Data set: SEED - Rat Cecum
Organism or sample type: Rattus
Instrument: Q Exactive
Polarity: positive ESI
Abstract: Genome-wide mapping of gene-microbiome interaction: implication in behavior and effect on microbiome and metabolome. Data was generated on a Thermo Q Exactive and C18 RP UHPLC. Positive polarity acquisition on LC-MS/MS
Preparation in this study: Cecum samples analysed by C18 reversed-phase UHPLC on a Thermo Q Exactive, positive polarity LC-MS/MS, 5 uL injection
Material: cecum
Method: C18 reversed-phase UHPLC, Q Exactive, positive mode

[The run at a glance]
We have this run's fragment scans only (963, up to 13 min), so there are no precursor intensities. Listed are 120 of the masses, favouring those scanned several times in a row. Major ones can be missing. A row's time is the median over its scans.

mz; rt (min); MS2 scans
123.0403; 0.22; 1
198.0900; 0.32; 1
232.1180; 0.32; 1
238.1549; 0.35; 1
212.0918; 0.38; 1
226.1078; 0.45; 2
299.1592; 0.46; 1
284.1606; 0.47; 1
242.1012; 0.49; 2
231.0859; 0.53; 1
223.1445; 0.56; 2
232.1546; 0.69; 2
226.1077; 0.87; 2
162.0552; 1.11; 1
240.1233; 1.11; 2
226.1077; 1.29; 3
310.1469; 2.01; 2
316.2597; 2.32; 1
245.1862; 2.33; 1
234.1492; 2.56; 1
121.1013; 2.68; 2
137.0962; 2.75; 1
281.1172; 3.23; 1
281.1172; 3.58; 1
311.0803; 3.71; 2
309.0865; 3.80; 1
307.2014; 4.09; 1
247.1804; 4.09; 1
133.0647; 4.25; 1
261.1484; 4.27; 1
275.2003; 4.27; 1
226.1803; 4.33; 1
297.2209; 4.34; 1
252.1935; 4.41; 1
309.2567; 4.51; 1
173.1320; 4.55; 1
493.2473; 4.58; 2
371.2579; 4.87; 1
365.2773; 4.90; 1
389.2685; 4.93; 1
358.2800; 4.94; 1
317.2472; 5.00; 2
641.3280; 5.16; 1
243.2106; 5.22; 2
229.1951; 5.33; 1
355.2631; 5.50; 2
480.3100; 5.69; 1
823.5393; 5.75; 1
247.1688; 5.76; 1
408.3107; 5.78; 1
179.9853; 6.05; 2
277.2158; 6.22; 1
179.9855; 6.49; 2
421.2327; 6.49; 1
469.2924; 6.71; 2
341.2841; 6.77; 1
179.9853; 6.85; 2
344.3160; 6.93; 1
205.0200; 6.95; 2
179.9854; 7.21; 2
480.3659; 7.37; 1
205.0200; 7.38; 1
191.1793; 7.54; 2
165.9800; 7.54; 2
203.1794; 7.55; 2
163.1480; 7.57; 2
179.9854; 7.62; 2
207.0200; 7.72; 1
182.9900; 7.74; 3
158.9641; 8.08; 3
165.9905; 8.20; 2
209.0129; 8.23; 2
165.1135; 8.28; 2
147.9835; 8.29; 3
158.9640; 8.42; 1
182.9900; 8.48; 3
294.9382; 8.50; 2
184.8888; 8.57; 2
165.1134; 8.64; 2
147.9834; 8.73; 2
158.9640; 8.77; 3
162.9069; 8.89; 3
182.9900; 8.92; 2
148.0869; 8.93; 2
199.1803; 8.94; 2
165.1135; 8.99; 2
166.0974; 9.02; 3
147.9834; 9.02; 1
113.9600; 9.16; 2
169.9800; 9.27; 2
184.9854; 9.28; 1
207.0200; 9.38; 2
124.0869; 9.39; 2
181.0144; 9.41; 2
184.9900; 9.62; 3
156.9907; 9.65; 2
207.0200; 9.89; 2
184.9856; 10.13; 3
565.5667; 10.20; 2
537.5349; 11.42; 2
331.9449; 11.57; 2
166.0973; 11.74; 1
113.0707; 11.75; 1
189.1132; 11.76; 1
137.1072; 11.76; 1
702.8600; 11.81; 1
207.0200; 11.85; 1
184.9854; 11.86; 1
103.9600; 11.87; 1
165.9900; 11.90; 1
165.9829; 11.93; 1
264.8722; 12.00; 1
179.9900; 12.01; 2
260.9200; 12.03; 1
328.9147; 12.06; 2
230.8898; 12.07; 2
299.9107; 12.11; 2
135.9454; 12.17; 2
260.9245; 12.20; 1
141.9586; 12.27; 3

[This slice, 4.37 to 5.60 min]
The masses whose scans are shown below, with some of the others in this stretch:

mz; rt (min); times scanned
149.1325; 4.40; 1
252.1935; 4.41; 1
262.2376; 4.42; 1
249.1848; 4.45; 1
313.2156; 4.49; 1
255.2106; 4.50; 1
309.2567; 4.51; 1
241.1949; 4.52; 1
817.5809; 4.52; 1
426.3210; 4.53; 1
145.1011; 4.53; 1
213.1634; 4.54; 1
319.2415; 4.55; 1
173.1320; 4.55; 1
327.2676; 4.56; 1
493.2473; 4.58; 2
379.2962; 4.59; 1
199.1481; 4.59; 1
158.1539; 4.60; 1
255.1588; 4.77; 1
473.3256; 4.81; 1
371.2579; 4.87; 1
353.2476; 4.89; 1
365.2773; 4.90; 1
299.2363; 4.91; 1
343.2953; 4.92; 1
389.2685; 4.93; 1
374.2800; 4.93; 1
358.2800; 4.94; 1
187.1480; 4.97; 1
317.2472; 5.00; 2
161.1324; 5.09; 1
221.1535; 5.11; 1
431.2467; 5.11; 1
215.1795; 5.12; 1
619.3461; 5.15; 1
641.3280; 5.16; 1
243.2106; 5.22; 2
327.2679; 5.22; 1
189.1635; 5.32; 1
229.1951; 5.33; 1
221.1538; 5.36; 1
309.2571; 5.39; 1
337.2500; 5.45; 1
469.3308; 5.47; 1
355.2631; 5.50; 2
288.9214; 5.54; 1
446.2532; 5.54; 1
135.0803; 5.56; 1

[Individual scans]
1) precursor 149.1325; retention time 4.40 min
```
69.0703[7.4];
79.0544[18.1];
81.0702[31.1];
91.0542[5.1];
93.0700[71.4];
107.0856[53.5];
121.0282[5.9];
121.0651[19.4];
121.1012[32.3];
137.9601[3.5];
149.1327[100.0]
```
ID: The ion is C11H17+.
Fragment ions:
m/z 149.1327 C11H17+ precursor
m/z 121.1012 C9H13+
m/z 107.0856 C8H11+
m/z 93.0700 C7H9+
m/z 91.0542 C7H7+
m/z 81.0702 C6H9+
m/z 79.0544 C6H7+
m/z 69.0703 C5H9+

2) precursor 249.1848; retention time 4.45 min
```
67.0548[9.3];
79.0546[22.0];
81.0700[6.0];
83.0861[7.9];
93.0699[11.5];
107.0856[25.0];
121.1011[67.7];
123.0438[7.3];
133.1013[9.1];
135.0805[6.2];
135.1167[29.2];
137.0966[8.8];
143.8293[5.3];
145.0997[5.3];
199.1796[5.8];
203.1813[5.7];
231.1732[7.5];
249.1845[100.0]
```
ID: The ion is C16H25O2+.
Fragment ions:
m/z 249.1845 C16H25O2+ precursor
m/z 137.0966 C9H13O+
m/z 135.1167 C10H15+
m/z 135.0805 C9H11O+
m/z 133.1013 C10H13+
m/z 123.0438 C7H7O2+
m/z 121.1011 C9H13+
m/z 107.0856 C8H11+
m/z 93.0699 C7H9+
m/z 83.0861 C6H11+
m/z 81.0700 C6H9+
m/z 79.0546 C6H7+
m/z 67.0548 C5H7+

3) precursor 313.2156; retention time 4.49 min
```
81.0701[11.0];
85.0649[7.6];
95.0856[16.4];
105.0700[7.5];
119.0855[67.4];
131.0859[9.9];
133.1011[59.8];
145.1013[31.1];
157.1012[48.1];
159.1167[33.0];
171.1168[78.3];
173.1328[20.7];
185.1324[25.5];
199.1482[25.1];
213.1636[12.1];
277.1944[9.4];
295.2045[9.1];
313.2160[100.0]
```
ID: Best ion formula, uncertain: C21H29O2+.
Fragment ions:
m/z 313.2160 C21H29O2+ precursor
m/z 295.2045 C21H27O+
m/z 277.1944 C21H25+
m/z 213.1636 C16H21+
m/z 199.1482 C15H19+
m/z 185.1324 C14H17+
m/z 173.1328 C13H17+
m/z 171.1168 C13H15+
m/z 159.1167 C12H15+
m/z 157.1012 C12H13+
m/z 145.1013 C11H13+
m/z 133.1011 C10H13+
m/z 131.0859 C10H11+
m/z 119.0855 C9H11+
m/z 105.0700 C8H9+
m/z 95.0856 C7H11+
m/z 85.0649 C5H9O+
m/z 81.0701 C6H9+

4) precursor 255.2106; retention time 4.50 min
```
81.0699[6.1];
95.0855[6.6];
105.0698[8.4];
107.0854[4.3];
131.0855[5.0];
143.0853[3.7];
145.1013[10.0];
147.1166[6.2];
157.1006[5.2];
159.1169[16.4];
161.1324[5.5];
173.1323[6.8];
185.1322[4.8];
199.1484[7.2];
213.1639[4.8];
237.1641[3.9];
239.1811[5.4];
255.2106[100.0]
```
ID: The ion is C19H27+.
Fragment ions:
m/z 255.2106 C19H27+ precursor
m/z 213.1639 C16H21+
m/z 199.1484 C15H19+
m/z 185.1322 C14H17+
m/z 173.1323 C13H17+
m/z 161.1324 C12H17+
m/z 159.1169 C12H15+
m/z 157.1006 C12H13+
m/z 147.1166 C11H15+
m/z 145.1013 C11H13+
m/z 143.0853 C11H11+
m/z 131.0855 C10H11+
m/z 107.0854 C8H11+
m/z 105.0698 C8H9+
m/z 95.0855 C7H11+
m/z 81.0699 C6H9+
Chance of each structure:
Androsterone, CC12CCC3C(CCC4CC(O)CCC43C)C1CCC2=O as [M+H-2H2O]+: 0.17
CC12CCCC1C1=CC=C3C=CCCC3(C)C1CC2 as [M+H]+: 0.16
not listed: 0.67

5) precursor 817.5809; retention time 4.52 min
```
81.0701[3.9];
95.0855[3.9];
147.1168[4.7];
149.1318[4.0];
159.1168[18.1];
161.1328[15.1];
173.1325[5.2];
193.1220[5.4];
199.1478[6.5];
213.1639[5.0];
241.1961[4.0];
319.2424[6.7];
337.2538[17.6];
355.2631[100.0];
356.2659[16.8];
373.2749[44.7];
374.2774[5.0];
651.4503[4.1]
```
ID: The ion is C48H81O10+.
Fragment ions:
m/z 373.2749 C24H37O3+
m/z 355.2631 C24H35O2+
m/z 337.2538 C24H33O+
m/z 319.2424 C24H31+
m/z 213.1639 C16H21+
m/z 199.1478 C15H19+
m/z 193.1220 C12H17O2+
m/z 173.1325 C13H17+
m/z 161.1328 C12H17+
m/z 159.1168 C12H15+
m/z 147.1168 C11H15+

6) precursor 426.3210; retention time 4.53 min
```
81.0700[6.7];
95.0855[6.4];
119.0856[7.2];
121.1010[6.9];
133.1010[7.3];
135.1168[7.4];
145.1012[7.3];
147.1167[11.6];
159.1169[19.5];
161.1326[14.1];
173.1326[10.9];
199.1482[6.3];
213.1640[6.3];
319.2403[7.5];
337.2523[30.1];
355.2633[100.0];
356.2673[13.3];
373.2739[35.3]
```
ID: [M+NH4]+ of C24H40O5, probably Muricholic acid, CC(CCC(=O)O)C1CCC2C3C(O)C(O)C4CC(O)CCC4(C)C3CCC12C.
Fragment ions:
m/z 373.2739 C24H37O3+
m/z 355.2633 C24H35O2+
m/z 337.2523 C24H33O+
m/z 213.1640 C16H21+
m/z 199.1482 C15H19+
m/z 173.1326 C13H17+
m/z 161.1326 C12H17+
m/z 159.1169 C12H15+
m/z 147.1167 C11H15+
m/z 145.1012 C11H13+
m/z 135.1168 C10H15+
m/z 133.1010 C10H13+
m/z 121.1010 C9H13+
m/z 119.0856 C9H11+
m/z 95.0855 C7H11+
m/z 81.0700 C6H9+
Chance of each structure for C24H40O5 [M+NH4]+:
Muricholic acid, CC(CCC(=O)O)C1CCC2C3C(O)C(O)C4CC(O)CCC4(C)C3CCC12C: 0.73
CC(CCC(=O)O)C1CCC2C3C(O)CC4CC(O)CCC4(C)C3C(O)CC12C: 0.05
not listed: 0.22

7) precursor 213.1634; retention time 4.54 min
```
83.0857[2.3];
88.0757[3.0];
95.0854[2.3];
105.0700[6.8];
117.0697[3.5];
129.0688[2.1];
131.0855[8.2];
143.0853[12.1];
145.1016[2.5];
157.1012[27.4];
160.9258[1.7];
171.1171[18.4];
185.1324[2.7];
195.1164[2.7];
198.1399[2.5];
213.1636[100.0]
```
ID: The ion is C16H21+.
Fragment ions:
m/z 213.1636 C16H21+ precursor
m/z 185.1324 C14H17+
m/z 171.1171 C13H15+
m/z 157.1012 C12H13+
m/z 145.1016 C11H13+
m/z 143.0853 C11H11+
m/z 131.0855 C10H11+
m/z 117.0697 C9H9+
m/z 105.0700 C8H9+
m/z 95.0854 C7H11+
m/z 83.0857 C6H11+

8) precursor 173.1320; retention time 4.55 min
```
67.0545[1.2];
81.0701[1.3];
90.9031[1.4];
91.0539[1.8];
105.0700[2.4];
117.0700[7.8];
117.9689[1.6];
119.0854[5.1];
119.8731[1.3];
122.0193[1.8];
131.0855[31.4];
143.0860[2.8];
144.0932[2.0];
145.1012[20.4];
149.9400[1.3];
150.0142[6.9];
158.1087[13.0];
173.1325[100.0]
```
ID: The ion is C13H17+.
Fragment ions:
m/z 173.1325 C13H17+ precursor
m/z 158.1087 C12H14+•
m/z 145.1012 C11H13+
m/z 143.0860 C11H11+
m/z 131.0855 C10H11+
m/z 119.0854 C9H11+
m/z 117.0700 C9H9+
m/z 105.0700 C8H9+
m/z 91.0539 C7H7+
m/z 81.0701 C6H9+

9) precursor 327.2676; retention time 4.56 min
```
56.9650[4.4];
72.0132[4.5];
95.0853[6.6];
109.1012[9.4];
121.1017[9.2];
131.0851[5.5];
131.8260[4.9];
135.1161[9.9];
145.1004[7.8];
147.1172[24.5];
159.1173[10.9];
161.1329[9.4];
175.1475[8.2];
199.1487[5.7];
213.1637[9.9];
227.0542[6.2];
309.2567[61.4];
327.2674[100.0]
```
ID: The ion is C23H35O+.
Fragment ions:
m/z 327.2674 C23H35O+ precursor
m/z 309.2567 C23H33+
m/z 213.1637 C16H21+
m/z 199.1487 C15H19+
m/z 175.1475 C13H19+
m/z 161.1329 C12H17+
m/z 159.1173 C12H15+
m/z 147.1172 C11H15+
m/z 145.1004 C11H13+
m/z 135.1161 C10H15+
m/z 131.0851 C10H11+
m/z 121.1017 C9H13+
m/z 109.1012 C8H13+
m/z 95.0853 C7H11+
Chance of each structure:
C#CC(C)C1CCC2C3CC=C4CC(O)CCC4(C)C3CCC12C as [M+H]+: 0.11
C=C1C=CCC23CCC4C(CCC5CC(O)CCC54C)C2CCC13 as [M+H]+: 0.04
CC12CCC(O)CC1=CCC1C2CCC2(C)C(CCCC=O)CCC12 as [M+H-H2O]+: 0.03
not listed: 0.82

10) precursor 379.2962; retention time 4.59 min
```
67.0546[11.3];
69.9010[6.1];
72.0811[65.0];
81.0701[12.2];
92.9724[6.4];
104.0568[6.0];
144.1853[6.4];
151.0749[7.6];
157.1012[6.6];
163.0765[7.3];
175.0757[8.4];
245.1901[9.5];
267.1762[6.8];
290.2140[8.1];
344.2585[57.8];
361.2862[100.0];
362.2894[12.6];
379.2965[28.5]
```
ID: Ion C22H39N2O3+, likely [M+H]+ of C22H38N2O3; structure open.
Fragment ions:
m/z 379.2965 C22H39N2O3+ precursor
m/z 361.2862 C22H37N2O2+
m/z 344.2585 C22H34NO2+
m/z 245.1901 C17H25O+
m/z 175.0757 C11H11O2+
m/z 157.1012 C12H13+
m/z 151.0749 C9H11O2+
m/z 81.0701 C6H9+
m/z 72.0811 C4H10N+
m/z 67.0546 C5H7+

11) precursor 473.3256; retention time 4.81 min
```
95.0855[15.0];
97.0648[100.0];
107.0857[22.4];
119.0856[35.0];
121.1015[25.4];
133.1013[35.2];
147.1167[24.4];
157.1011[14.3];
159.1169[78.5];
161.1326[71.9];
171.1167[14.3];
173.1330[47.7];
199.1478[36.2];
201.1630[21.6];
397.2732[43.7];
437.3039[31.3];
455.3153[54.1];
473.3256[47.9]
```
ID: Level 3: related to the [M+H-H2O]+ ion of Asiatic Acid, CC1CCC2(C(=O)O)CCC3(C)C(=CCC4C5(C)CC(O)C(O)C(C)(CO)C5CCC43C)C2C1C, with +O -CH2 (+1.9793 Da). (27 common, 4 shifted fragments) That gives C29H45O5+. Treat the relationship as a lead only.
Fragment ions:
m/z 473.3256 C29H45O5+ precursor
m/z 455.3153 C29H43O4+
m/z 437.3039 C29H41O3+
m/z 201.1630 C15H21+
m/z 199.1478 C15H19+
m/z 173.1330 C13H17+
m/z 171.1167 C13H15+
m/z 161.1326 C12H17+
m/z 159.1169 C12H15+
m/z 157.1011 C12H13+
m/z 147.1167 C11H15+
m/z 133.1013 C10H13+
m/z 121.1015 C9H13+
m/z 119.0856 C9H11+
m/z 107.0857 C8H11+
m/z 97.0648 C6H9O+
m/z 95.0855 C7H11+

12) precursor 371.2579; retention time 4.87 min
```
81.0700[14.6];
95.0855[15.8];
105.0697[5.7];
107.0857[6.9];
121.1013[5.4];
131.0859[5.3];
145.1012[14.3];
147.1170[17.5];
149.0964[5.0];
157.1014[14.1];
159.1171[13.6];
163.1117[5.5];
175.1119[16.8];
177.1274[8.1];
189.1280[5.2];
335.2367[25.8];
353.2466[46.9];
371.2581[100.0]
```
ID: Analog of 9-acetyl-17-hydroxy-10,14-dimethyl-20-oxahexacyclo[11.9.0.0<2,10>.0<4,9>.0<14, 19>.0<19,21>]docosane (CC(=O)C12CCCCC1CC1C3CC4OC45CC(O)CCC5(C)C3CCC12C); mass difference -16.0313, -CH4. 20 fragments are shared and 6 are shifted. Likely C24H34O3, observed as [M+H]+. The scaffold is a hypothesis.
Fragment ions:
m/z 371.2581 C24H35O3+ precursor
m/z 353.2466 C24H33O2+
m/z 335.2367 C24H31O+
m/z 189.1280 C13H17O+
m/z 177.1274 C12H17O+
m/z 175.1119 C12H15O+
m/z 159.1171 C12H15+
m/z 157.1014 C12H13+
m/z 147.1170 C11H15+
m/z 145.1012 C11H13+
m/z 131.0859 C10H11+
m/z 121.1013 C9H13+
m/z 107.0857 C8H11+
m/z 105.0697 C8H9+
m/z 95.0855 C7H11+
m/z 81.0700 C6H9+

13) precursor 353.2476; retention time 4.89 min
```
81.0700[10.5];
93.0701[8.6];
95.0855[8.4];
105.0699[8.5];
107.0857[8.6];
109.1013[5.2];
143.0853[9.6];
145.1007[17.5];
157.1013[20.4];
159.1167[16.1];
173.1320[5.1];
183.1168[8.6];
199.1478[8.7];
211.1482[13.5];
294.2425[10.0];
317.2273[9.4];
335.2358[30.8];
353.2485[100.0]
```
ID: Comes out with scan 12, and the two masses fit one molecule, C24H34O3, as [M+H]+ there and [M+H-H2O]+ here. The ion is then C24H33O2+.
Fragment ions:
m/z 353.2485 C24H33O2+ precursor
m/z 335.2358 C24H31O+
m/z 317.2273 C24H29+
m/z 211.1482 C16H19+
m/z 199.1478 C15H19+
m/z 183.1168 C14H15+
m/z 173.1320 C13H17+
m/z 159.1167 C12H15+
m/z 157.1013 C12H13+
m/z 145.1007 C11H13+
m/z 143.0853 C11H11+
m/z 109.1013 C8H13+
m/z 107.0857 C8H11+
m/z 105.0699 C8H9+
m/z 95.0855 C7H11+
m/z 93.0701 C7H9+
m/z 81.0700 C6H9+

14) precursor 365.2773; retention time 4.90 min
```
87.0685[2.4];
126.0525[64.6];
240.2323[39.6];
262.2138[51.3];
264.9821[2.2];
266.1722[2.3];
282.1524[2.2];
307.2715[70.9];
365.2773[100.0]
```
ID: [M+Na]+ of C19H38N2O3: Lauramidopropyl betaine, CCCCCCCCCCCC(=O)NCCC[N+](C)(C)CC(=O)[O-], or an isomer much like it.
Fragment ions:
m/z 365.2773 C19H38N2NaO3+ precursor
m/z 307.2715 C17H36N2NaO+
m/z 262.2138 C15H29NNaO+
m/z 240.2323 C15H30NO+
m/z 126.0525 C4H9NNaO2+

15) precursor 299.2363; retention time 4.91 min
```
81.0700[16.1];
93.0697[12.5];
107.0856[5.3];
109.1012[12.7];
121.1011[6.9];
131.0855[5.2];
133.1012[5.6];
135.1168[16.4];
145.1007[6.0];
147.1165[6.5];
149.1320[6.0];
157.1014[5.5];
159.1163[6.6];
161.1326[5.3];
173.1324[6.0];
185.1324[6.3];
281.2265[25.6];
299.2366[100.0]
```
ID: The ion is C21H31O+.
Fragment ions:
m/z 299.2366 C21H31O+ precursor
m/z 281.2265 C21H29+
m/z 185.1324 C14H17+
m/z 173.1324 C13H17+
m/z 161.1326 C12H17+
m/z 159.1163 C12H15+
m/z 157.1014 C12H13+
m/z 149.1320 C11H17+
m/z 147.1165 C11H15+
m/z 145.1007 C11H13+
m/z 135.1168 C10H15+
m/z 133.1012 C10H13+
m/z 131.0855 C10H11+
m/z 121.1011 C9H13+
m/z 109.1012 C8H13+
m/z 107.0856 C8H11+
m/z 93.0697 C7H9+
m/z 81.0700 C6H9+

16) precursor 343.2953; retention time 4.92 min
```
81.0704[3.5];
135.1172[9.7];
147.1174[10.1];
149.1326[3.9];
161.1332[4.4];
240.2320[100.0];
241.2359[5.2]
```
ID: Comes out with scan 14, and together they fit one molecule, C19H38N2O3, as [M+Na]+ there and [M+H]+ here. So this ion is probably C19H39N2O3+.
Fragment ions:
m/z 240.2320 C15H30NO+
m/z 161.1332 C12H17+
m/z 147.1174 C11H15+
m/z 135.1172 C10H15+

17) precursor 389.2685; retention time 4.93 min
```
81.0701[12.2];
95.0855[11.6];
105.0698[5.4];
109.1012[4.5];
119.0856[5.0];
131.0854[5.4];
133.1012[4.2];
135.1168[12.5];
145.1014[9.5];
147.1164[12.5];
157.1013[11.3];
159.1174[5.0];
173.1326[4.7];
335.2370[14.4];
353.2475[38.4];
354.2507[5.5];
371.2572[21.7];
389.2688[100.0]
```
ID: The ion is C24H37O4+.
Fragment ions:
m/z 389.2688 C24H37O4+ precursor
m/z 371.2572 C24H35O3+
m/z 353.2475 C24H33O2+
m/z 335.2370 C24H31O+
m/z 173.1326 C13H17+
m/z 159.1174 C12H15+
m/z 157.1013 C12H13+
m/z 147.1164 C11H15+
m/z 145.1014 C11H13+
m/z 135.1168 C10H15+
m/z 133.1012 C10H13+
m/z 131.0854 C10H11+
m/z 119.0856 C9H11+
m/z 109.1012 C8H13+
m/z 105.0698 C8H9+
m/z 95.0855 C7H11+
m/z 81.0701 C6H9+

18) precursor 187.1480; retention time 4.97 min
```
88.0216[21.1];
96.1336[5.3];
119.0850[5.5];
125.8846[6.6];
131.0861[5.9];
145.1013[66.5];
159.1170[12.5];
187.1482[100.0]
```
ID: The ion is C14H19+.
Fragment ions:
m/z 187.1482 C14H19+ precursor
m/z 159.1170 C12H15+
m/z 145.1013 C11H13+
m/z 131.0861 C10H11+
m/z 119.0850 C9H11+

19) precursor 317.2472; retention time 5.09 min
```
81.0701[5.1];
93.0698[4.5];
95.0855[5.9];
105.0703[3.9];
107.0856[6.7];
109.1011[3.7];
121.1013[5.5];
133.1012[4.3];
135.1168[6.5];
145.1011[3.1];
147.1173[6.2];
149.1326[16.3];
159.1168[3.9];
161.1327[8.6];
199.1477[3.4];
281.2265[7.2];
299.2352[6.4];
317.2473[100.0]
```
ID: Ion C21H33O2+, likely [M+H]+ of C21H32O2; structure open. Class: Steroids and steroid derivatives.
Fragment ions:
m/z 317.2473 C21H33O2+ precursor
m/z 281.2265 C21H29+
m/z 199.1477 C15H19+
m/z 161.1327 C12H17+
m/z 159.1168 C12H15+
m/z 149.1326 C11H17+
m/z 147.1173 C11H15+
m/z 145.1011 C11H13+
m/z 135.1168 C10H15+
m/z 133.1012 C10H13+
m/z 121.1013 C9H13+
m/z 109.1011 C8H13+
m/z 107.0856 C8H11+
m/z 105.0703 C8H9+
m/z 95.0855 C7H11+
m/z 93.0698 C7H9+
m/z 81.0701 C6H9+

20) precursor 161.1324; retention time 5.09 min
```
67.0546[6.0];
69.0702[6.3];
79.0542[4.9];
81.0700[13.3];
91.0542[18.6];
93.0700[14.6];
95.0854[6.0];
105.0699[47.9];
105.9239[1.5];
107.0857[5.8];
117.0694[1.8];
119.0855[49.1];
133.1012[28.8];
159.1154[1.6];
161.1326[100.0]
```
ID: The ion is C12H17+.
Fragment ions:
m/z 161.1326 C12H17+ precursor
m/z 133.1012 C10H13+
m/z 119.0855 C9H11+
m/z 107.0857 C8H11+
m/z 105.0699 C8H9+
m/z 95.0854 C7H11+
m/z 93.0700 C7H9+
m/z 91.0542 C7H7+
m/z 81.0700 C6H9+
m/z 79.0542 C6H7+
m/z 69.0702 C5H9+
m/z 67.0546 C5H7+

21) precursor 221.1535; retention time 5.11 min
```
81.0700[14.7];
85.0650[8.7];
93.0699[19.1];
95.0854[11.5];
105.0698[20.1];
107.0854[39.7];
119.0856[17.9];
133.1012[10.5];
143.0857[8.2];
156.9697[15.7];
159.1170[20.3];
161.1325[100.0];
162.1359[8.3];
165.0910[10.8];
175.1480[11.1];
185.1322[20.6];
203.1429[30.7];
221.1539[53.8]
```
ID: Ion C14H21O2+, likely [M+H]+ of C14H20O2; structure open.
Fragment ions:
m/z 221.1539 C14H21O2+ precursor
m/z 203.1429 C14H19O+
m/z 185.1322 C14H17+
m/z 175.1480 C13H19+
m/z 165.0910 C10H13O2+
m/z 161.1325 C12H17+
m/z 159.1170 C12H15+
m/z 143.0857 C11H11+
m/z 133.1012 C10H13+
m/z 119.0856 C9H11+
m/z 107.0854 C8H11+
m/z 105.0698 C8H9+
m/z 95.0854 C7H11+
m/z 93.0699 C7H9+
m/z 85.0650 C5H9O+
m/z 81.0700 C6H9+

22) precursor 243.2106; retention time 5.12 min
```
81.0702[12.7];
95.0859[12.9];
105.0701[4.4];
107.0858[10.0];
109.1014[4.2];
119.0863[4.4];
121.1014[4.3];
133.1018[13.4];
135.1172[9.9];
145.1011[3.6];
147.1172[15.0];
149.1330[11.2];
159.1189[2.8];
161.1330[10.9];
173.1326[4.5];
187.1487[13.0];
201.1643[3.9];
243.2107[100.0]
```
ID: The ion is C18H27+.
Fragment ions:
m/z 243.2107 C18H27+ precursor
m/z 201.1643 C15H21+
m/z 187.1487 C14H19+
m/z 173.1326 C13H17+
m/z 161.1330 C12H17+
m/z 149.1330 C11H17+
m/z 147.1172 C11H15+
m/z 145.1011 C11H13+
m/z 135.1172 C10H15+
m/z 133.1018 C10H13+
m/z 121.1014 C9H13+
m/z 119.0863 C9H11+
m/z 109.1014 C8H13+
m/z 107.0858 C8H11+
m/z 105.0701 C8H9+
m/z 95.0859 C7H11+
m/z 81.0702 C6H9+

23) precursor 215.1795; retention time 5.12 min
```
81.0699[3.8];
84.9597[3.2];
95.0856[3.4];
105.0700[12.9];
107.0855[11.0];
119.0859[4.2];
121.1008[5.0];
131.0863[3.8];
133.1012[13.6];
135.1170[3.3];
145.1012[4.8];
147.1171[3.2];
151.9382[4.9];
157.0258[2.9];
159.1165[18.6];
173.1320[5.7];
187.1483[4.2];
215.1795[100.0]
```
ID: The ion is C16H23+.
Fragment ions:
m/z 215.1795 C16H23+ precursor
m/z 187.1483 C14H19+
m/z 173.1320 C13H17+
m/z 159.1165 C12H15+
m/z 147.1171 C11H15+
m/z 145.1012 C11H13+
m/z 135.1170 C10H15+
m/z 133.1012 C10H13+
m/z 131.0863 C10H11+
m/z 121.1008 C9H13+
m/z 119.0859 C9H11+
m/z 107.0855 C8H11+
m/z 105.0700 C8H9+
m/z 95.0856 C7H11+
m/z 81.0699 C6H9+

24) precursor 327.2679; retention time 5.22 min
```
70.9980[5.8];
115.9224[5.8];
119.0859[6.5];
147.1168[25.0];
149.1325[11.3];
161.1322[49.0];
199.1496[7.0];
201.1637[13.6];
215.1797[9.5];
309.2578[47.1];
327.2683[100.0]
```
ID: The ion is C23H35O+.
Fragment ions:
m/z 327.2683 C23H35O+ precursor
m/z 309.2578 C23H33+
m/z 215.1797 C16H23+
m/z 201.1637 C15H21+
m/z 161.1322 C12H17+
m/z 149.1325 C11H17+
m/z 147.1168 C11H15+
m/z 119.0859 C9H11+

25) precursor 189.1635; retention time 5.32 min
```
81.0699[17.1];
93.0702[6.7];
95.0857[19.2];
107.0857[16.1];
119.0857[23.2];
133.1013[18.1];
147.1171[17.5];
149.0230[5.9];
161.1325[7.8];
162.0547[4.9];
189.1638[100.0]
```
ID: The ion is C14H21+.
Fragment ions:
m/z 189.1638 C14H21+ precursor
m/z 161.1325 C12H17+
m/z 147.1171 C11H15+
m/z 133.1013 C10H13+
m/z 119.0857 C9H11+
m/z 107.0857 C8H11+
m/z 95.0857 C7H11+
m/z 93.0702 C7H9+
m/z 81.0699 C6H9+

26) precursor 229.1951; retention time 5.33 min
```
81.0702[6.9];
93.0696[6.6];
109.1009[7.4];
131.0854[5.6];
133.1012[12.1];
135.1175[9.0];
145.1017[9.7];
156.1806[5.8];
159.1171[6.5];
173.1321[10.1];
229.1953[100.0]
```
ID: The ion is C17H25+.
Fragment ions:
m/z 229.1953 C17H25+ precursor
m/z 173.1321 C13H17+
m/z 159.1171 C12H15+
m/z 145.1017 C11H13+
m/z 135.1175 C10H15+
m/z 133.1012 C10H13+
m/z 131.0854 C10H11+
m/z 109.1009 C8H13+
m/z 93.0696 C7H9+
m/z 81.0702 C6H9+

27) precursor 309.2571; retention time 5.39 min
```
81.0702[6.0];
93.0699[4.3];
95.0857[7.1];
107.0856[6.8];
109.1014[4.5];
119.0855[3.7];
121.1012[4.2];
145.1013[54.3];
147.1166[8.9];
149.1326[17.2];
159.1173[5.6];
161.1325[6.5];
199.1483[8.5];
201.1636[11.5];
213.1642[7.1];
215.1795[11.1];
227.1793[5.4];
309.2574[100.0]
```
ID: The ion is C23H33+. May be an in-source fragment.
Fragment ions:
m/z 309.2574 C23H33+ precursor
m/z 227.1793 C17H23+
m/z 215.1795 C16H23+
m/z 213.1642 C16H21+
m/z 201.1636 C15H21+
m/z 199.1483 C15H19+
m/z 161.1325 C12H17+
m/z 159.1173 C12H15+
m/z 149.1326 C11H17+
m/z 147.1166 C11H15+
m/z 145.1013 C11H13+
m/z 121.1012 C9H13+
m/z 119.0855 C9H11+
m/z 109.1014 C8H13+
m/z 107.0856 C8H11+
m/z 95.0857 C7H11+
m/z 93.0699 C7H9+
m/z 81.0702 C6H9+

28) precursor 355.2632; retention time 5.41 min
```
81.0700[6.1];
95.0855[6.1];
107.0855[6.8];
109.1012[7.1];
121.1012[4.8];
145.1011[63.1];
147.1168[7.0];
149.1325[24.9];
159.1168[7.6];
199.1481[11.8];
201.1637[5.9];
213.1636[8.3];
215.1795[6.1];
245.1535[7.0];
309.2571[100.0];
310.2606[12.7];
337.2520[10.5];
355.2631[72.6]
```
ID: The ion is C24H35O2+.
Fragment ions:
m/z 355.2631 C24H35O2+ precursor
m/z 337.2520 C24H33O+
m/z 309.2571 C23H33+
m/z 245.1535 C16H21O2+
m/z 215.1795 C16H23+
m/z 213.1636 C16H21+
m/z 201.1637 C15H21+
m/z 199.1481 C15H19+
m/z 159.1168 C12H15+
m/z 149.1325 C11H17+
m/z 147.1168 C11H15+
m/z 145.1011 C11H13+
m/z 121.1012 C9H13+
m/z 109.1012 C8H13+
m/z 107.0855 C8H11+
m/z 95.0855 C7H11+
m/z 81.0700 C6H9+

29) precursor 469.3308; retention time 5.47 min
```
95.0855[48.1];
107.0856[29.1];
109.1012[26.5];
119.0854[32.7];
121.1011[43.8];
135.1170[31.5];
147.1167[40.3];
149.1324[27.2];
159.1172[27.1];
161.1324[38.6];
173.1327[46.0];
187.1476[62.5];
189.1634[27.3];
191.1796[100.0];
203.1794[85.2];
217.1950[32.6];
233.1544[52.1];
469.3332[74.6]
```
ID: The ion is C30H45O4+.
Fragment ions:
m/z 469.3332 C30H45O4+ precursor
m/z 233.1544 C15H21O2+
m/z 217.1950 C16H25+
m/z 203.1794 C15H23+
m/z 191.1796 C14H23+
m/z 189.1634 C14H21+
m/z 187.1476 C14H19+
m/z 173.1327 C13H17+
m/z 161.1324 C12H17+
m/z 159.1172 C12H15+
m/z 149.1324 C11H17+
m/z 147.1167 C11H15+
m/z 135.1170 C10H15+
m/z 121.1011 C9H13+
m/z 119.0854 C9H11+
m/z 109.1012 C8H13+
m/z 107.0856 C8H11+
m/z 95.0855 C7H11+

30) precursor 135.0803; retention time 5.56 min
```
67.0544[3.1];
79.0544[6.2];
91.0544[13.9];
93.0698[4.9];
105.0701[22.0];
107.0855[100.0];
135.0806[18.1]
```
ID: The ion is C9H11O+. Class: Benzene and substituted derivatives.
Fragment ions:
m/z 135.0806 C9H11O+ precursor
m/z 107.0855 C8H11+
m/z 105.0701 C8H9+
m/z 93.0698 C7H9+
m/z 91.0544 C7H7+
m/z 79.0544 C6H7+

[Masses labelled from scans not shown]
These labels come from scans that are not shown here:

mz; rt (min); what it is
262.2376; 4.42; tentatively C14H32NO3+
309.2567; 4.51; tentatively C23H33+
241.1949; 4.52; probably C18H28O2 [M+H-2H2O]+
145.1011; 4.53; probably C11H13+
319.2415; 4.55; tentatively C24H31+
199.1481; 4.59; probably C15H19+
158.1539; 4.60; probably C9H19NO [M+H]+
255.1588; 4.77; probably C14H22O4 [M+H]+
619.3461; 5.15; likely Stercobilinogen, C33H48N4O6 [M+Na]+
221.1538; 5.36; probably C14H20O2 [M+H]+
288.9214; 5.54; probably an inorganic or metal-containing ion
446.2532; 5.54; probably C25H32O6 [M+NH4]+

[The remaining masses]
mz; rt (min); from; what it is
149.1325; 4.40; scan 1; C11H17+
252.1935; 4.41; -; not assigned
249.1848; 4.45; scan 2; C16H25O2+
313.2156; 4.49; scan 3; tentatively C21H29O2+
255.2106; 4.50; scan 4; C19H27+
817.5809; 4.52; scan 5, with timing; probably [2M+H]+ of the molecule that gives 426.3210 (likely Muricholic acid)
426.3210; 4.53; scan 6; likely Muricholic acid, C24H40O5 [M+NH4]+
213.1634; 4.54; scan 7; C16H21+
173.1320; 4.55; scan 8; C13H17+
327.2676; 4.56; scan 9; C23H35O+
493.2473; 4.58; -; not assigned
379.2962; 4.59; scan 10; probably C22H38N2O3 [M+H]+
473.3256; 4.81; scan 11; C29H45O5+
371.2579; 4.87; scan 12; probably C24H34O3 [M+H]+
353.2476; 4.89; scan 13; C24H33O2+
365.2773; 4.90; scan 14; Lauramidopropyl betaine or an isomer, C19H38N2O3 [M+Na]+, usually a lab contaminant
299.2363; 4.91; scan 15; C21H31O+
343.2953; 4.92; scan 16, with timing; probably [M+H]+ of the molecule that gives 365.2773 (Lauramidopropyl betaine or an isomer), usually a lab contaminant
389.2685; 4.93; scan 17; C24H37O4+
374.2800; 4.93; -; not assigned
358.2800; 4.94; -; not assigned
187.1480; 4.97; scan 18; C14H19+
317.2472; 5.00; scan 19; probably C21H32O2 [M+H]+
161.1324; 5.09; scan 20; C12H17+
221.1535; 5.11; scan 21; probably C14H20O2 [M+H]+
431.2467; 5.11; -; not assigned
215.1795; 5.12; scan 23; C16H23+
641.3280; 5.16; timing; probably [M+2Na-H]+ of the molecule that gives 619.3461 (likely Stercobilinogen)
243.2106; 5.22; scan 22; C18H27+
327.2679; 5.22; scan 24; C23H35O+
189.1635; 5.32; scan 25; C14H21+
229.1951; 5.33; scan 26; C17H25+
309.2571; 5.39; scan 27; probably C23H33+
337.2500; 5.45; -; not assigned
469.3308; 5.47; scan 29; C30H45O4+
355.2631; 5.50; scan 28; C24H35O2+
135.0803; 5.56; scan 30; C9H11O+

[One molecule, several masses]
- At 4.53 min, 2 masses probably come from one molecule, likely Muricholic acid (C24H40O5): 426.3210 [M+NH4]+ and 817.5809 [2M+H]+.
- At 4.90 min, 2 masses probably come from one molecule, Lauramidopropyl betaine or an isomer (C19H38N2O3), usually a lab contaminant: 365.2773 [M+Na]+ and 343.2953 [M+H]+.
- At 5.15 min, 2 masses probably come from one molecule, likely Stercobilinogen (C33H48N4O6): 619.3461 [M+Na]+ and 641.3280 [M+2Na-H]+.